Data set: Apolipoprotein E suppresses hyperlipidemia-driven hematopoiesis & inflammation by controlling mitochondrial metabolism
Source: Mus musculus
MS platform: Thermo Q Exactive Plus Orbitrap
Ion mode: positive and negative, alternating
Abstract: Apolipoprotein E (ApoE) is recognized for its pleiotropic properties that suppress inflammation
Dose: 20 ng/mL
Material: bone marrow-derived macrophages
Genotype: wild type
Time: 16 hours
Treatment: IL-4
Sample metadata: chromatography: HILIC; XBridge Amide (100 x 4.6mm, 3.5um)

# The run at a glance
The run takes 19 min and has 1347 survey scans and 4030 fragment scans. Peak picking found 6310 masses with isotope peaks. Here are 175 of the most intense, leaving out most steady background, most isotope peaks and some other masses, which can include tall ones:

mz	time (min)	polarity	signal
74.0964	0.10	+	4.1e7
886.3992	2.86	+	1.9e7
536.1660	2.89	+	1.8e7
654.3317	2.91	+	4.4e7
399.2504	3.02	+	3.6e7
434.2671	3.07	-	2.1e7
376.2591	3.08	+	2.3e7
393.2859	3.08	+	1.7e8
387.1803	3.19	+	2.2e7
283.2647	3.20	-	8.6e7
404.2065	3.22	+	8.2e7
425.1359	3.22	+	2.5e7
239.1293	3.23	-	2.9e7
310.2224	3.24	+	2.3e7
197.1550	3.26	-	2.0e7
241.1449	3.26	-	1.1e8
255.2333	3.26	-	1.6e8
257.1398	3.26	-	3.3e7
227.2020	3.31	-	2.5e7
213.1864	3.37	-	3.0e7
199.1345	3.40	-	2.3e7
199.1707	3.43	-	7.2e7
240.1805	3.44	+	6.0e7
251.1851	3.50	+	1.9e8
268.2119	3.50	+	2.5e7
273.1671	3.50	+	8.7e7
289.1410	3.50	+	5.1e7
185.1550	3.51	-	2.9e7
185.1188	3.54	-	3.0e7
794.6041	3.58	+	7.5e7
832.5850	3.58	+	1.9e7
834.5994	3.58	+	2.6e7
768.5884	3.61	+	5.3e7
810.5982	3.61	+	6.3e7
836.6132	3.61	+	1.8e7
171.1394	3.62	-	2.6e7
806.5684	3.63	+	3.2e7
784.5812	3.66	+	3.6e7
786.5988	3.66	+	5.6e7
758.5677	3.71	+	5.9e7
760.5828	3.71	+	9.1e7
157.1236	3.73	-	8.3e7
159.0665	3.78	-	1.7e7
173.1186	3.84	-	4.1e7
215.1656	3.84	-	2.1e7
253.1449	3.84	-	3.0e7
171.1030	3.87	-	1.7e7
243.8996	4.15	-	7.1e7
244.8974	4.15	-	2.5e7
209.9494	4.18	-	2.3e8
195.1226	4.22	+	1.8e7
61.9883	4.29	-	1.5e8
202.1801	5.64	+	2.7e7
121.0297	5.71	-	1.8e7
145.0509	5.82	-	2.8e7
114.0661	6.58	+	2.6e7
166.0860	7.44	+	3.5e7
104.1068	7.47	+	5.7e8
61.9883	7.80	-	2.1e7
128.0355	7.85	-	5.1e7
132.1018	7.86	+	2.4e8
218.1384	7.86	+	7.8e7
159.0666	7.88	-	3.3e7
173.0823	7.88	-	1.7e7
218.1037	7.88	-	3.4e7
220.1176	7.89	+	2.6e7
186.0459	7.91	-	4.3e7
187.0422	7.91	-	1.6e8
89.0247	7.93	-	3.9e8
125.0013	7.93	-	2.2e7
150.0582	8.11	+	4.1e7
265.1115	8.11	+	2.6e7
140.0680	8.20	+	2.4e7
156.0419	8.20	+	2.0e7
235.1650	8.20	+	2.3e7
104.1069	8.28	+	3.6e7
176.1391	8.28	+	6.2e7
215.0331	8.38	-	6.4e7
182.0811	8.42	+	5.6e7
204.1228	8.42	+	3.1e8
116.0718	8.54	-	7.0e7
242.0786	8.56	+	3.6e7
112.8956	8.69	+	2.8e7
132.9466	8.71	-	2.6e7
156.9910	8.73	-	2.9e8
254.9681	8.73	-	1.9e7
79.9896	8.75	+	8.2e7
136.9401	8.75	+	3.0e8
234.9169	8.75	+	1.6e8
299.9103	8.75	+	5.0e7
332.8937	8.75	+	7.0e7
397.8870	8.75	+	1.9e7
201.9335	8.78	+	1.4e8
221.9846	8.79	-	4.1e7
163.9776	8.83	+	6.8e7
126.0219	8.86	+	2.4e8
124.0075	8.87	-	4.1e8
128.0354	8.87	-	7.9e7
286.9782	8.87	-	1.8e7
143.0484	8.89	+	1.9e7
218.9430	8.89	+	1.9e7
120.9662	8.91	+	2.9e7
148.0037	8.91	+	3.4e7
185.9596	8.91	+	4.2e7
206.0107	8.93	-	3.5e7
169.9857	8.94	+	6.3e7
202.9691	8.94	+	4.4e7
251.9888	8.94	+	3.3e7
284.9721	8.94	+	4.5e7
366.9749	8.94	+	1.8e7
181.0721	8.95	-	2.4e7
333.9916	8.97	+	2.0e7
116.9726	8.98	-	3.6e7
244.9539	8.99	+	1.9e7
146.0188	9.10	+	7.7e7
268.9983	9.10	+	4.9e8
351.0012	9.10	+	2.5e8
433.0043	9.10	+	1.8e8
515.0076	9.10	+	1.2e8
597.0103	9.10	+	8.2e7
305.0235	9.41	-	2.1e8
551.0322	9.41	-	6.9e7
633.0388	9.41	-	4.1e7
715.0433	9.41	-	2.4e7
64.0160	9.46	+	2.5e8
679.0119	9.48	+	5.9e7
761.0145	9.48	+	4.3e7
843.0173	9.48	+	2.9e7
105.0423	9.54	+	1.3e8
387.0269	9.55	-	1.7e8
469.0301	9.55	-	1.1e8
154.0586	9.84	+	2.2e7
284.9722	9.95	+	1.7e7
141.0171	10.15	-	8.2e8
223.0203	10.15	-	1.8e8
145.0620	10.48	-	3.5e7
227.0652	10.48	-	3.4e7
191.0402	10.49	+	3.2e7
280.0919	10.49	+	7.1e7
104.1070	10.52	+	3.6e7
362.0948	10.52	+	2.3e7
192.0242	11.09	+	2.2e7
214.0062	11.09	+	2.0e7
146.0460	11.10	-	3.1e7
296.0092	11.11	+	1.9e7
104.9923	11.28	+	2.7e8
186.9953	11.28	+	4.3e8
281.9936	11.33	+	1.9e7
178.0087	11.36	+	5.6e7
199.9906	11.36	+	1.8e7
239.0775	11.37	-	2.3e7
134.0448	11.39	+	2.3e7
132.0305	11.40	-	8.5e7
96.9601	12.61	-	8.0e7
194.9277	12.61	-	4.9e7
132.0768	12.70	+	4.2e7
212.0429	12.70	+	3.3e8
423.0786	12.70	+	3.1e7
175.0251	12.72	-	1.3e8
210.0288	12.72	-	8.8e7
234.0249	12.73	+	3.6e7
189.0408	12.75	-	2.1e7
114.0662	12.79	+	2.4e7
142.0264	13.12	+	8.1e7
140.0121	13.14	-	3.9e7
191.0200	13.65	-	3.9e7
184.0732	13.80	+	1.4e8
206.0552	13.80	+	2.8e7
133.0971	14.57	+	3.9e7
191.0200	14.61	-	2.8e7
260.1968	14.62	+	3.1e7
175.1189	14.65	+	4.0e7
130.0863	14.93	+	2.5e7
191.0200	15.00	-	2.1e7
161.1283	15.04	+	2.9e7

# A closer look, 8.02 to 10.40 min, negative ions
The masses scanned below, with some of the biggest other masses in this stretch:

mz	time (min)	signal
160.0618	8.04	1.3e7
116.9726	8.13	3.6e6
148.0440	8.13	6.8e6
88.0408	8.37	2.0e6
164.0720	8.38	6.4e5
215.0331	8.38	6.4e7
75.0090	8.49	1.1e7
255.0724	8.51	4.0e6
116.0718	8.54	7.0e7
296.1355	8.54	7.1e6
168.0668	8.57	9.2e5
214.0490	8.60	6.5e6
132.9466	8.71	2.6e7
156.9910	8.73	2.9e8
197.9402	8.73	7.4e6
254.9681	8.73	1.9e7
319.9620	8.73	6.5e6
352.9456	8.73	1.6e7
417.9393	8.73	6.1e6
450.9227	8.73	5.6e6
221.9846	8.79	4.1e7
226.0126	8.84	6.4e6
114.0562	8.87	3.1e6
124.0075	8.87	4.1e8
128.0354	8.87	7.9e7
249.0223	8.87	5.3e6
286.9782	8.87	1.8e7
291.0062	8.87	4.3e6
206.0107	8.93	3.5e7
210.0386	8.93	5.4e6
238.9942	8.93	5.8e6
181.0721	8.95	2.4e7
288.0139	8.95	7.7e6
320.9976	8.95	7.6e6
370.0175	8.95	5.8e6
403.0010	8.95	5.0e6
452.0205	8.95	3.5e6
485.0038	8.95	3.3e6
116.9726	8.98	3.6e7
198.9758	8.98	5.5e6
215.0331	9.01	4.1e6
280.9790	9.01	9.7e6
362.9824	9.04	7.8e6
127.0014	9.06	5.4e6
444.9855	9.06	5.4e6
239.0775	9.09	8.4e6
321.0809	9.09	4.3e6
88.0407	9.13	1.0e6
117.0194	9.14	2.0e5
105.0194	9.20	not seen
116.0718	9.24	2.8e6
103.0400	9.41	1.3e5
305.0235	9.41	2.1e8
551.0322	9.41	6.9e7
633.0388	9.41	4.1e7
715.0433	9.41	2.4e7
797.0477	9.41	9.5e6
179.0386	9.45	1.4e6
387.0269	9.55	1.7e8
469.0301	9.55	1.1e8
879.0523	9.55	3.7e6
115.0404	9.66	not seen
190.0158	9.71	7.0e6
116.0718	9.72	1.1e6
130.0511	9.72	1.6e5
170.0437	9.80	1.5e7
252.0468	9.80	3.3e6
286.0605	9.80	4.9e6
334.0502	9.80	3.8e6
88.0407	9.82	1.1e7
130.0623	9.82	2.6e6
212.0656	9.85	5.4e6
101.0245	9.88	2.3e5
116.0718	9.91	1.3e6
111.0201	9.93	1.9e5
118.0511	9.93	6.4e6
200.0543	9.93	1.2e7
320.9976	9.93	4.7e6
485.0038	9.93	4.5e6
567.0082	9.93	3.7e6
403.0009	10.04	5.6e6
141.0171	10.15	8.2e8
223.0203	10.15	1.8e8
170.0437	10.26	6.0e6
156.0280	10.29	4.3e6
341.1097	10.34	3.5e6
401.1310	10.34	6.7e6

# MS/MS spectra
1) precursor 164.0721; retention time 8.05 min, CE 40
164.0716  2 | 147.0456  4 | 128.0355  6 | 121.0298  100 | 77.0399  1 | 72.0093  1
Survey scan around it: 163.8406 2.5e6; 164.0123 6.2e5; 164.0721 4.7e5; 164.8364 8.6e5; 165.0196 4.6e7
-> Likely formula C9H11NO2 ([M-H]-, ion C9H10NO2-).
Assigned peaks: m/z 121.0298 C7H5O2-; m/z 147.0456 C9H7O2-; m/z 164.0716 precursor
Ranked candidates for C9H11NO2 [M-H]-: Phenylalanine, NC(Cc1ccccc1)C(=O)O: 0.29; 2-amino-3,4-dihydro-2H-chromen-7-ol, NC1CCc2ccc(O)cc2O1: 0.04; none of these: 0.67

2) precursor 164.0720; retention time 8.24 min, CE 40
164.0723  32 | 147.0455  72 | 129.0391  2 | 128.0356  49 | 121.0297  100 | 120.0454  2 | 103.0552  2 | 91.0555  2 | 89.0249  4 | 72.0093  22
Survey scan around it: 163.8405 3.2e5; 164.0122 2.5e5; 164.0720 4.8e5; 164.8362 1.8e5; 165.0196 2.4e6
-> [M-H]- of C9H11NO2: Phenylalanine, NC(Cc1ccccc1)C(=O)O. Class: Carboxylic acids and derivatives.
Assigned peaks: m/z 72.0093 C2H2NO2-; m/z 121.0297 C7H5O2-; m/z 147.0455 C9H7O2-; m/z 164.0723 precursor
Ranked candidates for C9H11NO2 [M-H]-: Phenylalanine, NC(Cc1ccccc1)C(=O)O: 0.91; none of these: 0.09

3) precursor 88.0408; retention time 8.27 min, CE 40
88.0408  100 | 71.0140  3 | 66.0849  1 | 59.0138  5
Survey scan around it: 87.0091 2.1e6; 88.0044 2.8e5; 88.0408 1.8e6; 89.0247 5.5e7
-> Likely formula C3H7NO2 ([M-H]-, ion C3H6NO2-).
Assigned peaks: m/z 59.0138 C2H3O2-; m/z 71.0140 C3H3O2-; m/z 88.0408 precursor
Ranked candidates for C3H7NO2 [M-H]-: beta-Alanine, NCCC(=O)O: 0.08; Alanine, CC(N)C(=O)O: 0.08; Lactamide, CC(O)C(N)=O: 0.03; none of these: 0.81

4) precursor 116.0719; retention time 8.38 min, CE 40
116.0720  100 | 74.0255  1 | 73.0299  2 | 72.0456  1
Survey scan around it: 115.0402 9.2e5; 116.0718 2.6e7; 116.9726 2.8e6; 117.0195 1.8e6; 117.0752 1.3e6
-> Composition C5H10NO2-; not identified further.
Assigned peaks: m/z 72.0456 C3H6NO-; m/z 73.0299 C3H5O2-; m/z 74.0255 C2H4NO2-; m/z 116.0720 precursor

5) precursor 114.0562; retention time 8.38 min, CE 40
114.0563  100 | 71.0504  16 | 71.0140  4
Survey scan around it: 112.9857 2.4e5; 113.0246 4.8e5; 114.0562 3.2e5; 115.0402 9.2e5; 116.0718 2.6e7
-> Likely formula C5H9NO2 ([M-H]-, ion C5H8NO2-).
Assigned peaks: m/z 71.0140 C3H3O2-; m/z 71.0504 C4H7O-; m/z 114.0563 precursor

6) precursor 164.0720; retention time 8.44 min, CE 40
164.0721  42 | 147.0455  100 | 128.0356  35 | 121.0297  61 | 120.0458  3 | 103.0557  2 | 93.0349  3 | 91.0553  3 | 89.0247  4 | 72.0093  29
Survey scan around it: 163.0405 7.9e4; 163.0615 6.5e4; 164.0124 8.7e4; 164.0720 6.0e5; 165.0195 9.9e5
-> [M-H]- of C9H11NO2: Phenylalanine, NC(Cc1ccccc1)C(=O)O. Class: Carboxylic acids and derivatives.
Assigned peaks: m/z 72.0093 C2H2NO2-; m/z 121.0297 C7H5O2-; m/z 147.0455 C9H7O2-; m/z 164.0721 precursor
Ranked candidates for C9H11NO2 [M-H]-: Phenylalanine, NC(Cc1ccccc1)C(=O)O: 0.95; none of these: 0.05

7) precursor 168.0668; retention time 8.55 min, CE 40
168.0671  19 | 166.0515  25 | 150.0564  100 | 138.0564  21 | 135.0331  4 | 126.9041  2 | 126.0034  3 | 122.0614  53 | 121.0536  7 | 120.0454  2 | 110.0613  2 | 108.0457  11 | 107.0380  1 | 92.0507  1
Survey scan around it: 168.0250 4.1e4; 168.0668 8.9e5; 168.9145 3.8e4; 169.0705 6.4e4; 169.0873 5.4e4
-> Putatively pyridoxine (C8H11NO3, [M-H]-): Cc1ncc(CO)c(CO)c1O.
Assigned peaks: m/z 92.0507 C6H6N-; m/z 108.0457 C6H6NO-; m/z 110.0613 C6H8NO-; m/z 122.0614 C7H8NO-; m/z 138.0564 C7H8NO2-; m/z 150.0564 C8H8NO2-; m/z 168.0671 precursor

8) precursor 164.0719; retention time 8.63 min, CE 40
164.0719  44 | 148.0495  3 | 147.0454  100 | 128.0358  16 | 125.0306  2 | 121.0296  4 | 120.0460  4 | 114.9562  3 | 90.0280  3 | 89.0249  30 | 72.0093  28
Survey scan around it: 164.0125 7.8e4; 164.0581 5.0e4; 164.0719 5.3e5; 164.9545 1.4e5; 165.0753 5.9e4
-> [M-H]- of C9H11NO2: Phenylalanine, NC(Cc1ccccc1)C(=O)O.
Assigned peaks: m/z 72.0093 C2H2NO2-; m/z 121.0296 C7H5O2-; m/z 147.0454 C9H7O2-; m/z 164.0719 precursor
Ranked candidates for C9H11NO2 [M-H]-: Phenylalanine, NC(Cc1ccccc1)C(=O)O: 0.97; none of these: 0.03

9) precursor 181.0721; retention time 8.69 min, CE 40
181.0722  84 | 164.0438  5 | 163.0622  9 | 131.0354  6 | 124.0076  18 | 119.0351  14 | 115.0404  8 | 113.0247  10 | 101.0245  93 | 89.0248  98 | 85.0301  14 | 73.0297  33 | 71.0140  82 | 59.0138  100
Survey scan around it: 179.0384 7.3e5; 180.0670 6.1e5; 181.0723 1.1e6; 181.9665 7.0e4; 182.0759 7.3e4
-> [M-H]- of C6H14O6. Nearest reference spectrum Mannitol, OCC(O)C(O)C(O)C(O)CO; the fit is partial, so an isomer is as likely.
Assigned peaks: m/z 59.0138 C2H3O2-; m/z 71.0140 C3H3O2-; m/z 73.0297 C3H5O2-; m/z 85.0301 C4H5O2-; m/z 89.0248 C3H5O3-; m/z 101.0245 C4H5O3-; m/z 113.0247 C5H5O3-; m/z 115.0404 C5H7O3-; m/z 119.0351 C4H7O4-; m/z 131.0354 C5H7O4-; m/z 163.0622 C6H11O5-; m/z 181.0722 precursor

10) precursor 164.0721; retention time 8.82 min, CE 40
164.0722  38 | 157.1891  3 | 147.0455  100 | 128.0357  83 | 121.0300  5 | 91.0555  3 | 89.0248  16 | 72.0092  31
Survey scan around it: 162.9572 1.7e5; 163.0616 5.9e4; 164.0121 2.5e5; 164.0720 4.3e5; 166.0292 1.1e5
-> [M-H]- of C9H11NO2: Phenylalanine, NC(Cc1ccccc1)C(=O)O.
Assigned peaks: m/z 72.0092 C2H2NO2-; m/z 121.0300 C7H5O2-; m/z 147.0455 C9H7O2-; m/z 164.0722 precursor
Ranked candidates for C9H11NO2 [M-H]-: Phenylalanine, NC(Cc1ccccc1)C(=O)O: 0.97; none of these: 0.03

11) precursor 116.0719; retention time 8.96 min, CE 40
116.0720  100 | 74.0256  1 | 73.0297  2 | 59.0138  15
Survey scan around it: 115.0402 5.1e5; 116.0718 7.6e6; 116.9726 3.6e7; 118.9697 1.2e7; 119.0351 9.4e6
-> Composition C5H10NO2-; not identified further.
Assigned peaks: m/z 59.0138 C2H3O2-; m/z 73.0297 C3H5O2-; m/z 74.0256 C2H4NO2-; m/z 116.0720 precursor

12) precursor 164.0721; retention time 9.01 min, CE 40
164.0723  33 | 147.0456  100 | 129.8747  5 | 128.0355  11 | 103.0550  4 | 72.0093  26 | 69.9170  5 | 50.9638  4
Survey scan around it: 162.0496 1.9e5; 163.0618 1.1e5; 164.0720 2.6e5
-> [M-H]- of C9H11NO2: Phenylalanine, NC(Cc1ccccc1)C(=O)O, or an isomer much like it.
Assigned peaks: m/z 72.0093 C2H2NO2-; m/z 103.0550 C8H7-; m/z 147.0456 C9H7O2-; m/z 164.0723 precursor
Ranked candidates for C9H11NO2 [M-H]-: Phenylalanine, NC(Cc1ccccc1)C(=O)O: 0.48; none of these: 0.52

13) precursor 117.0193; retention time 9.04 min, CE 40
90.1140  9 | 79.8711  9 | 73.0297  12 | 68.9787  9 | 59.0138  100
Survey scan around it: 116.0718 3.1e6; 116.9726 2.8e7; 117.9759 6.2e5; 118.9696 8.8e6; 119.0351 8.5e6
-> Composition C4H5O4-; not identified further.
Assigned peaks: m/z 59.0138 C2H3O2-; m/z 73.0297 C3H5O2-

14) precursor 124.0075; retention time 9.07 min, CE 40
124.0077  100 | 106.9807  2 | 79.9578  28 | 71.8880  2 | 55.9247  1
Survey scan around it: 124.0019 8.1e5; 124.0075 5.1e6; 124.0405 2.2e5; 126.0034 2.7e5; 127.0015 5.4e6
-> [M-H]- of C2H7NO3S: Taurine, NCCS(=O)(=O)O.
Assigned peaks: m/z 106.9807 C2H3O3S-; m/z 124.0077 precursor
Ranked candidates for C2H7NO3S [M-H]-: Taurine, NCCS(=O)(=O)O: 0.91; NCC=S(=O)(O)O: 0.03; none of these: 0.06

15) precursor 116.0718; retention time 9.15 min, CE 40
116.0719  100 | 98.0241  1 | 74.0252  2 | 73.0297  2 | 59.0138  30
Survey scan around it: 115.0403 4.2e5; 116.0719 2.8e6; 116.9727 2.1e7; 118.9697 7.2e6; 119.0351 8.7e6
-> Composition C5H10NO2-; not identified further.
Assigned peaks: m/z 59.0138 C2H3O2-; m/z 73.0297 C3H5O2-; m/z 74.0252 C2H4NO2-; m/z 116.0719 precursor

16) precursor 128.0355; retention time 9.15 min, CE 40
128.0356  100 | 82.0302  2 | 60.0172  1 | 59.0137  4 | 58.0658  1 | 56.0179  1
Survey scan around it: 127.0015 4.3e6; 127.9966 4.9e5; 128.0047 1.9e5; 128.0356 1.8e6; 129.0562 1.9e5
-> Composition C5H6NO3-; not identified further.
Assigned peaks: m/z 59.0137 C2H3O2-; m/z 82.0302 C4H4NO-; m/z 128.0356 precursor

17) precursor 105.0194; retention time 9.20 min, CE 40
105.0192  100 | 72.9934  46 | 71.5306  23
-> Composition C3H5O4-; not identified further. A better scan would help confirm this.
Assigned peaks: m/z 72.9934 C2HO3-; m/z 105.0192 precursor

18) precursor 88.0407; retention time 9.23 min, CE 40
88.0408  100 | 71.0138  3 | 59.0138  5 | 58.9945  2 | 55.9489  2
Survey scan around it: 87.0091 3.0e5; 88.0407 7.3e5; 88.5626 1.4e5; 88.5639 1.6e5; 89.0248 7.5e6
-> Likely formula C3H7NO2 ([M-H]-, ion C3H6NO2-).
Assigned peaks: m/z 59.0138 C2H3O2-; m/z 71.0138 C3H3O2-; m/z 88.0408 precursor
Ranked candidates for C3H7NO2 [M-H]-: beta-Alanine, NCCC(=O)O: 0.48; Alanine, CC(N)C(=O)O: 0.05; none of these: 0.47

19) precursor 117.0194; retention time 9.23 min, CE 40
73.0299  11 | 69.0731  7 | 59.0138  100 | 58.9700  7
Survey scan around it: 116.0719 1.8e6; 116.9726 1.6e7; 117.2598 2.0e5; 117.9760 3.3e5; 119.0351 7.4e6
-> Likely formula C4H6O4 ([M-H]-, ion C4H5O4-).
Assigned peaks: m/z 59.0138 C2H3O2-; m/z 73.0299 C3H5O2-
Ranked candidates for C4H6O4 [M-H]-: 2-(hydroxymethyl)-1,4-dioxaspiro[2.2]pentan-2-ol, OCC1(O)OC12CO2: 0.24; 2-(2-hydroxyoxiran-2-yl)acetic acid, O=C(O)CC1(O)CO1: 0.05; 2-acetyloxyacetic acid, CC(=O)OCC(=O)O: 0.04; none of these: 0.67

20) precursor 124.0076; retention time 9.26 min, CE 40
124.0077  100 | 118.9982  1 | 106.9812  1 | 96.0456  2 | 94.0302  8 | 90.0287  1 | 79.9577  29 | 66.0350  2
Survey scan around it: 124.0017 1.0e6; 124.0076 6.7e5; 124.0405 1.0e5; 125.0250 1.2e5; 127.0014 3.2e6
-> [M-H]- of C2H7NO3S: Taurine, NCCS(=O)(=O)O, or an isomer much like it. Class: Organic sulfonic acids and derivatives.
Assigned peaks: m/z 106.9812 C2H3O3S-; m/z 124.0077 precursor
Ranked candidates for C2H7NO3S [M-H]-: Taurine, NCCS(=O)(=O)O: 0.47; none of these: 0.53

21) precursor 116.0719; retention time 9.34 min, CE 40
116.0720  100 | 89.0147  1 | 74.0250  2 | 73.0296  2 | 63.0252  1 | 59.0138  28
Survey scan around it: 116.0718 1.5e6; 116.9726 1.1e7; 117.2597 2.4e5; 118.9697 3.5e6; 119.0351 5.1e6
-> Composition C5H10NO2-; not identified further.
Assigned peaks: m/z 59.0138 C2H3O2-; m/z 73.0296 C3H5O2-; m/z 74.0250 C2H4NO2-; m/z 116.0720 precursor

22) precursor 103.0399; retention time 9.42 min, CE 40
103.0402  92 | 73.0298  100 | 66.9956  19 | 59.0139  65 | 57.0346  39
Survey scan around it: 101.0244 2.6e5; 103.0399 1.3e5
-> Composition C4H7O3-; not identified further.
Assigned peaks: m/z 57.0346 C3H5O-; m/z 59.0139 C2H3O2-; m/z 73.0298 C3H5O2-; m/z 103.0402 precursor

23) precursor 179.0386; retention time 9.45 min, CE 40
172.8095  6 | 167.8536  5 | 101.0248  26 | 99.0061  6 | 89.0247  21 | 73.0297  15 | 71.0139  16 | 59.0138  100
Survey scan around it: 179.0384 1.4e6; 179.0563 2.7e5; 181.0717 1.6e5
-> Likely formula C6H12O4S ([M-H]-, ion C6H11O4S-).
Assigned peaks: m/z 59.0138 C2H3O2-; m/z 71.0139 C3H3O2-; m/z 73.0297 C3H5O2-; m/z 89.0247 C3H5O3-; m/z 101.0248 C4H5O3-
Ranked candidates for C6H12O4S [M-H]-: S5-methyl-5-thio-ribose, CSCC1OC(O)C(O)C1O: 0.22; 2-(hydroxymethyl)-5-methylsulfanyloxolane-3,4-diol, CSC1OC(CO)C(O)C1O: 0.12; 2-(hydroxymethyl)-5-sulfanyloxane-3,4-diol, OCC1OCC(S)C(O)C1O: 0.03; 2-(sulfanylmethyl)oxane-3,4,5-triol, OC1COC(CS)C(O)C1O (in silico): 0.03; none of these: 0.60

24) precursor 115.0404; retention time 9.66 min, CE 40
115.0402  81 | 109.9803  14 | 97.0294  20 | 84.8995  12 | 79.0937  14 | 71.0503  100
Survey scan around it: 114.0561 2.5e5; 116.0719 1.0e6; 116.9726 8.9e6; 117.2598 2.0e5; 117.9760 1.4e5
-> Composition C5H7O3-; not identified further.
Assigned peaks: m/z 71.0503 C4H7O-; m/z 97.0294 C5H5O2-; m/z 115.0402 precursor

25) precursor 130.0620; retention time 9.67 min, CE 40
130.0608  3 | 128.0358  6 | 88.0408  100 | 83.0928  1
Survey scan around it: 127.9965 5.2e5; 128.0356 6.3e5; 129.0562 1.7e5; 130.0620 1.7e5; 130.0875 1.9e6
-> Likely formula C4H9N3O2 ([M-H]-, ion C4H8N3O2-).
Assigned peaks: m/z 88.0408 C3H6NO2-; m/z 130.0608 precursor
Ranked candidates for C4H9N3O2 [M-H]-: Creatine, CN(CC(=O)O)C(=N)N: 0.22; 2-carbamimidamidopropanoic acid, CC(NC(=N)N)C(=O)O: 0.09; none of these: 0.69

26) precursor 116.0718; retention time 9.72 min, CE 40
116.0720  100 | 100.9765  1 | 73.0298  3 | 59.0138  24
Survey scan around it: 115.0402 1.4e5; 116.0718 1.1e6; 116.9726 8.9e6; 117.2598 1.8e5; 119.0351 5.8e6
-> Composition C5H10NO2-; not identified further.
Assigned peaks: m/z 59.0138 C2H3O2-; m/z 73.0298 C3H5O2-; m/z 116.0720 precursor

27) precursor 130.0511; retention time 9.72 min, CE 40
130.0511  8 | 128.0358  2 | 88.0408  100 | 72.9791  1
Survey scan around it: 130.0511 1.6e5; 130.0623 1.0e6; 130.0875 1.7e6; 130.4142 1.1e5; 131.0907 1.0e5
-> Composition C5H8NO3-; not identified further.
Assigned peaks: m/z 88.0408 C3H6NO2-; m/z 130.0511 precursor

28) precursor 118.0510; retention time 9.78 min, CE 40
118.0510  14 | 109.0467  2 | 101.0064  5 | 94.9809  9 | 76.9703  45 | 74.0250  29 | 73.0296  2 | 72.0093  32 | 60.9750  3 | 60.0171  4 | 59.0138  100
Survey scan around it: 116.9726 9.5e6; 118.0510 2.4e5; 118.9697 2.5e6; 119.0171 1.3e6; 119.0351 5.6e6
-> Likely formula C4H9NO3 ([M-H]-, ion C4H8NO3-).
Assigned peaks: m/z 59.0138 C2H3O2-; m/z 72.0093 C2H2NO2-; m/z 74.0250 C2H4NO2-; m/z 118.0510 precursor
Ranked candidates for C4H9NO3 [M-H]-: .gamma.-Amino-.beta.-hydroxybutyric acid, NCC(O)CC(=O)O: 0.38; threonine, CC(O)C(N)C(=O)O: 0.11; N-ethoxy-N-hydroxyacetamide, CCON(O)C(C)=O: 0.05; N-hydroxy-N-(2-hydroxyethyl)acetamide, CC(=O)N(O)CCO: 0.03; none of these: 0.43

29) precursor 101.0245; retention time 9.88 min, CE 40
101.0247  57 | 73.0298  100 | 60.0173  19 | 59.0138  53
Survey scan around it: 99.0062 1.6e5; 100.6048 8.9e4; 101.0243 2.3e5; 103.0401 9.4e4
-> Composition C4H5O3-; not identified further.
Assigned peaks: m/z 59.0138 C2H3O2-; m/z 73.0298 C3H5O2-; m/z 101.0247 precursor

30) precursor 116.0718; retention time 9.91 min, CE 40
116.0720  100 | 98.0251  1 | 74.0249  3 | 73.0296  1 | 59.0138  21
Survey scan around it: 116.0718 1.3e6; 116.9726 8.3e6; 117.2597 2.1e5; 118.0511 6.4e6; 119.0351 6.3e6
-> Composition C5H10NO2-; not identified further.
Assigned peaks: m/z 59.0138 C2H3O2-; m/z 73.0296 C3H5O2-; m/z 74.0249 C2H4NO2-; m/z 116.0720 precursor

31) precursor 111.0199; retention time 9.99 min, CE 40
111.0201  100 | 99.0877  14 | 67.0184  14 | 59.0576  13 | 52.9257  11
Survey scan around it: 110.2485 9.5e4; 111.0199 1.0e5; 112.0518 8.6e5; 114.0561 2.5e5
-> Composition C4H3N2O2-; not identified further.

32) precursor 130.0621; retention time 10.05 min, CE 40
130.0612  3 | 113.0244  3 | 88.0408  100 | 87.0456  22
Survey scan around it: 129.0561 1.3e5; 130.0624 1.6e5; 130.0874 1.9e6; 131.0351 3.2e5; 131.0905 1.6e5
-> Likely formula C4H9N3O2 ([M-H]-, ion C4H8N3O2-).
Assigned peaks: m/z 88.0408 C3H6NO2-; m/z 130.0612 precursor
Ranked candidates for C4H9N3O2 [M-H]-: Creatine, CN(CC(=O)O)C(=N)N: 0.34; 3-Guanidinopropionic acid, NC(N)=NCCC(=O)O: 0.04; 2-carbamimidamidopropanoic acid, CC(NC(=N)N)C(=O)O: 0.03; none of these: 0.59

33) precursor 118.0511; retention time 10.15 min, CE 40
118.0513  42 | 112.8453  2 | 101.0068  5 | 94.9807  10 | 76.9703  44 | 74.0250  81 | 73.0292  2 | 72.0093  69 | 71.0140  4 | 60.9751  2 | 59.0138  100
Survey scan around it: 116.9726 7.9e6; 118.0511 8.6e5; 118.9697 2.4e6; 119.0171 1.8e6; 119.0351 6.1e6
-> Likely formula C4H9NO3 ([M-H]-, ion C4H8NO3-).
Assigned peaks: m/z 59.0138 C2H3O2-; m/z 72.0093 C2H2NO2-; m/z 74.0250 C2H4NO2-; m/z 118.0513 precursor
Ranked candidates for C4H9NO3 [M-H]-: .gamma.-Amino-.beta.-hydroxybutyric acid, NCC(O)CC(=O)O: 0.38; threonine, CC(O)C(N)C(=O)O: 0.11; N-ethoxy-N-hydroxyacetamide, CCON(O)C(C)=O: 0.05; N-hydroxy-N-(2-hydroxyethyl)acetamide, CC(=O)N(O)CCO: 0.03; none of these: 0.43

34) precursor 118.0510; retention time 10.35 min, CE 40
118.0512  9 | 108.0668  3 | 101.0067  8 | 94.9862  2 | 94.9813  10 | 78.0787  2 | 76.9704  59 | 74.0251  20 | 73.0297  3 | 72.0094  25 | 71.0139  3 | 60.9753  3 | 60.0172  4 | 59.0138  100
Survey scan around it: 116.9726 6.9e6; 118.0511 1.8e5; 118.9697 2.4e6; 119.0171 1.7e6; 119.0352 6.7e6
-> Likely formula C4H9NO3 ([M-H]-, ion C4H8NO3-).
Assigned peaks: m/z 59.0138 C2H3O2-; m/z 72.0094 C2H2NO2-; m/z 74.0251 C2H4NO2-; m/z 118.0512 precursor
Ranked candidates for C4H9NO3 [M-H]-: .gamma.-Amino-.beta.-hydroxybutyric acid, NCC(O)CC(=O)O: 0.38; threonine, CC(O)C(N)C(=O)O: 0.11; N-ethoxy-N-hydroxyacetamide, CCON(O)C(C)=O: 0.05; N-hydroxy-N-(2-hydroxyethyl)acetamide, CC(=O)N(O)CCO: 0.03; none of these: 0.43

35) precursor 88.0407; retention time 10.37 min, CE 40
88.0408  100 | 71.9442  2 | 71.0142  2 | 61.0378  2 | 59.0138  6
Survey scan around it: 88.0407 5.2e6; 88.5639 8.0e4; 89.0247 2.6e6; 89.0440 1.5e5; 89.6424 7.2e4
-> Likely formula C3H7NO2 ([M-H]-, ion C3H6NO2-).
Assigned peaks: m/z 59.0138 C2H3O2-; m/z 71.0142 C3H3O2-; m/z 88.0408 precursor
Ranked candidates for C3H7NO2 [M-H]-: beta-Alanine, NCCC(=O)O: 0.14; Alanine, CC(N)C(=O)O: 0.14; 3-aminoprop-1-ene-1,2-diol, NCC(O)=CO: 0.09; Lactamide, CC(O)C(N)=O: 0.05; none of these: 0.58

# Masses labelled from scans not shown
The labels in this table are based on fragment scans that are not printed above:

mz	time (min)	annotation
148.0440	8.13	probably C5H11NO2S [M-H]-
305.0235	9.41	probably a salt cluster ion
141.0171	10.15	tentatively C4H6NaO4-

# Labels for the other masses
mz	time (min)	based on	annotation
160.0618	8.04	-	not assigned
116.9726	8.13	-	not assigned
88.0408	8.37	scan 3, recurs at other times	probably C3H7NO2 [M-H]- (perhaps background, or a peak's tail)
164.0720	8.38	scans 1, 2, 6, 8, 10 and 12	Phenylalanine, C9H11NO2 [M-H]-
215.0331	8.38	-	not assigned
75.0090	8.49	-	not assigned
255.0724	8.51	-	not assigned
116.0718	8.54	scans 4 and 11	C5H10NO2-
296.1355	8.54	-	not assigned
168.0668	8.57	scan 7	putatively pyridoxine, C8H11NO3 [M-H]-
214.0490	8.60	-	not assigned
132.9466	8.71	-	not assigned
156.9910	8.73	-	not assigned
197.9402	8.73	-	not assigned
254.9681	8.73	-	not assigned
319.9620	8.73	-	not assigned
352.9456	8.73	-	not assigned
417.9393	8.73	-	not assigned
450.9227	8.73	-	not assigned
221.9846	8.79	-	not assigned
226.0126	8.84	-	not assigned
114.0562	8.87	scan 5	probably C5H9NO2 [M-H]-
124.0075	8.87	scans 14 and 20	Taurine, C2H7NO3S [M-H]-
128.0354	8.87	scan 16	C5H6NO3-
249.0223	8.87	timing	probably [2M-H]- of the molecule that gives 124.0075 (Taurine)
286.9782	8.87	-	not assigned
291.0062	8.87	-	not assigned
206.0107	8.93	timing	probably [M-H+CH3COONa]- of the molecule that gives 124.0075 (Taurine)
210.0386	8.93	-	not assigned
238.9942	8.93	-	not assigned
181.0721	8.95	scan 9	tentatively Mannitol or an isomer, C6H14O6 [M-H]-
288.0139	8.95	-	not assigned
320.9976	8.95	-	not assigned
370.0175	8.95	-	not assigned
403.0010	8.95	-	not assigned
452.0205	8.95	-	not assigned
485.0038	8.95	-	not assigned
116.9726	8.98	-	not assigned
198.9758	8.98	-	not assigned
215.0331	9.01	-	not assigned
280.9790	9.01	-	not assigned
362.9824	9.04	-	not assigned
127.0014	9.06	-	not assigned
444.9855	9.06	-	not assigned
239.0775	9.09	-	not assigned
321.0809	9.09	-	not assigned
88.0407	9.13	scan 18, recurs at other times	probably C3H7NO2 [M-H]- (perhaps background, or a peak's tail)
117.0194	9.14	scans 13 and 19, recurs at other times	probably C4H6O4 [M-H]- (perhaps background, or a peak's tail)
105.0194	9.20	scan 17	probably C3H5O4- (not in the survey scan, so doubtful)
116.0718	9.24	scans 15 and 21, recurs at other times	C5H10NO2- (perhaps background, or a peak's tail)
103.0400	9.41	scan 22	C4H7O3-
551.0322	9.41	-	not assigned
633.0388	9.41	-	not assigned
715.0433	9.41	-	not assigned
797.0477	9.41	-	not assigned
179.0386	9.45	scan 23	probably C6H12O4S [M-H]-
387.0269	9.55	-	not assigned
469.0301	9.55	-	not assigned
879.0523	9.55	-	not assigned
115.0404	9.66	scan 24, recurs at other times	C5H7O3- (not in the survey scan, so doubtful) (perhaps background, or a peak's tail)
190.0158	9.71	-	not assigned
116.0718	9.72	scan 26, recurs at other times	C5H10NO2- (perhaps background, or a peak's tail)
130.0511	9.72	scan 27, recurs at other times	C5H8NO3- (perhaps background, or a peak's tail)
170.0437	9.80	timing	probably [M-H+CH3COONa]- of the molecule that gives 88.0407 (C3H7NO2)
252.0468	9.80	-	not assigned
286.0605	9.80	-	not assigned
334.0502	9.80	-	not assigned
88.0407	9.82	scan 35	probably C3H7NO2 [M-H]-
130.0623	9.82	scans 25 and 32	probably C4H9N3O2 [M-H]-
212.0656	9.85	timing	probably [M-H+CH3COONa]- of the molecule that gives 130.0623 (C4H9N3O2)
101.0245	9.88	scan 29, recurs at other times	C4H5O3- (perhaps background, or a peak's tail)
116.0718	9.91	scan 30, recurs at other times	C5H10NO2- (perhaps background, or a peak's tail)
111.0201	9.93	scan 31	probably C4H3N2O2-
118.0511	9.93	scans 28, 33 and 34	probably C4H9NO3 [M-H]-
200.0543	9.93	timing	probably [M-H+CH3COONa]- of the molecule that gives 118.0511 (C4H9NO3)
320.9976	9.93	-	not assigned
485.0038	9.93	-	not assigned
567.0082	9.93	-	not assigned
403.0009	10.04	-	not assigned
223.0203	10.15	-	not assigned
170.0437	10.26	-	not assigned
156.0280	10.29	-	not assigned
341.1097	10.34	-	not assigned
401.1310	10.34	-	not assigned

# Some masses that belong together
- At 8.87 min, 3 masses probably come from one molecule, Taurine (C2H7NO3S): 124.0075 [M-H]-, 206.0107 [M-H+CH3COONa]- and 249.0223 [2M-H]-.
- At 9.82 min, 2 masses probably come from one molecule, C3H7NO2: 88.0407 [M-H]- and 170.0437 [M-H+CH3COONa]-.
- At 9.82 min, 2 masses probably come from one molecule, C4H9N3O2: 130.0623 [M-H]- and 212.0656 [M-H+CH3COONa]-.
- At 9.93 min, 2 masses probably come from one molecule, C4H9NO3: 118.0511 [M-H]- and 200.0543 [M-H+CH3COONa]-.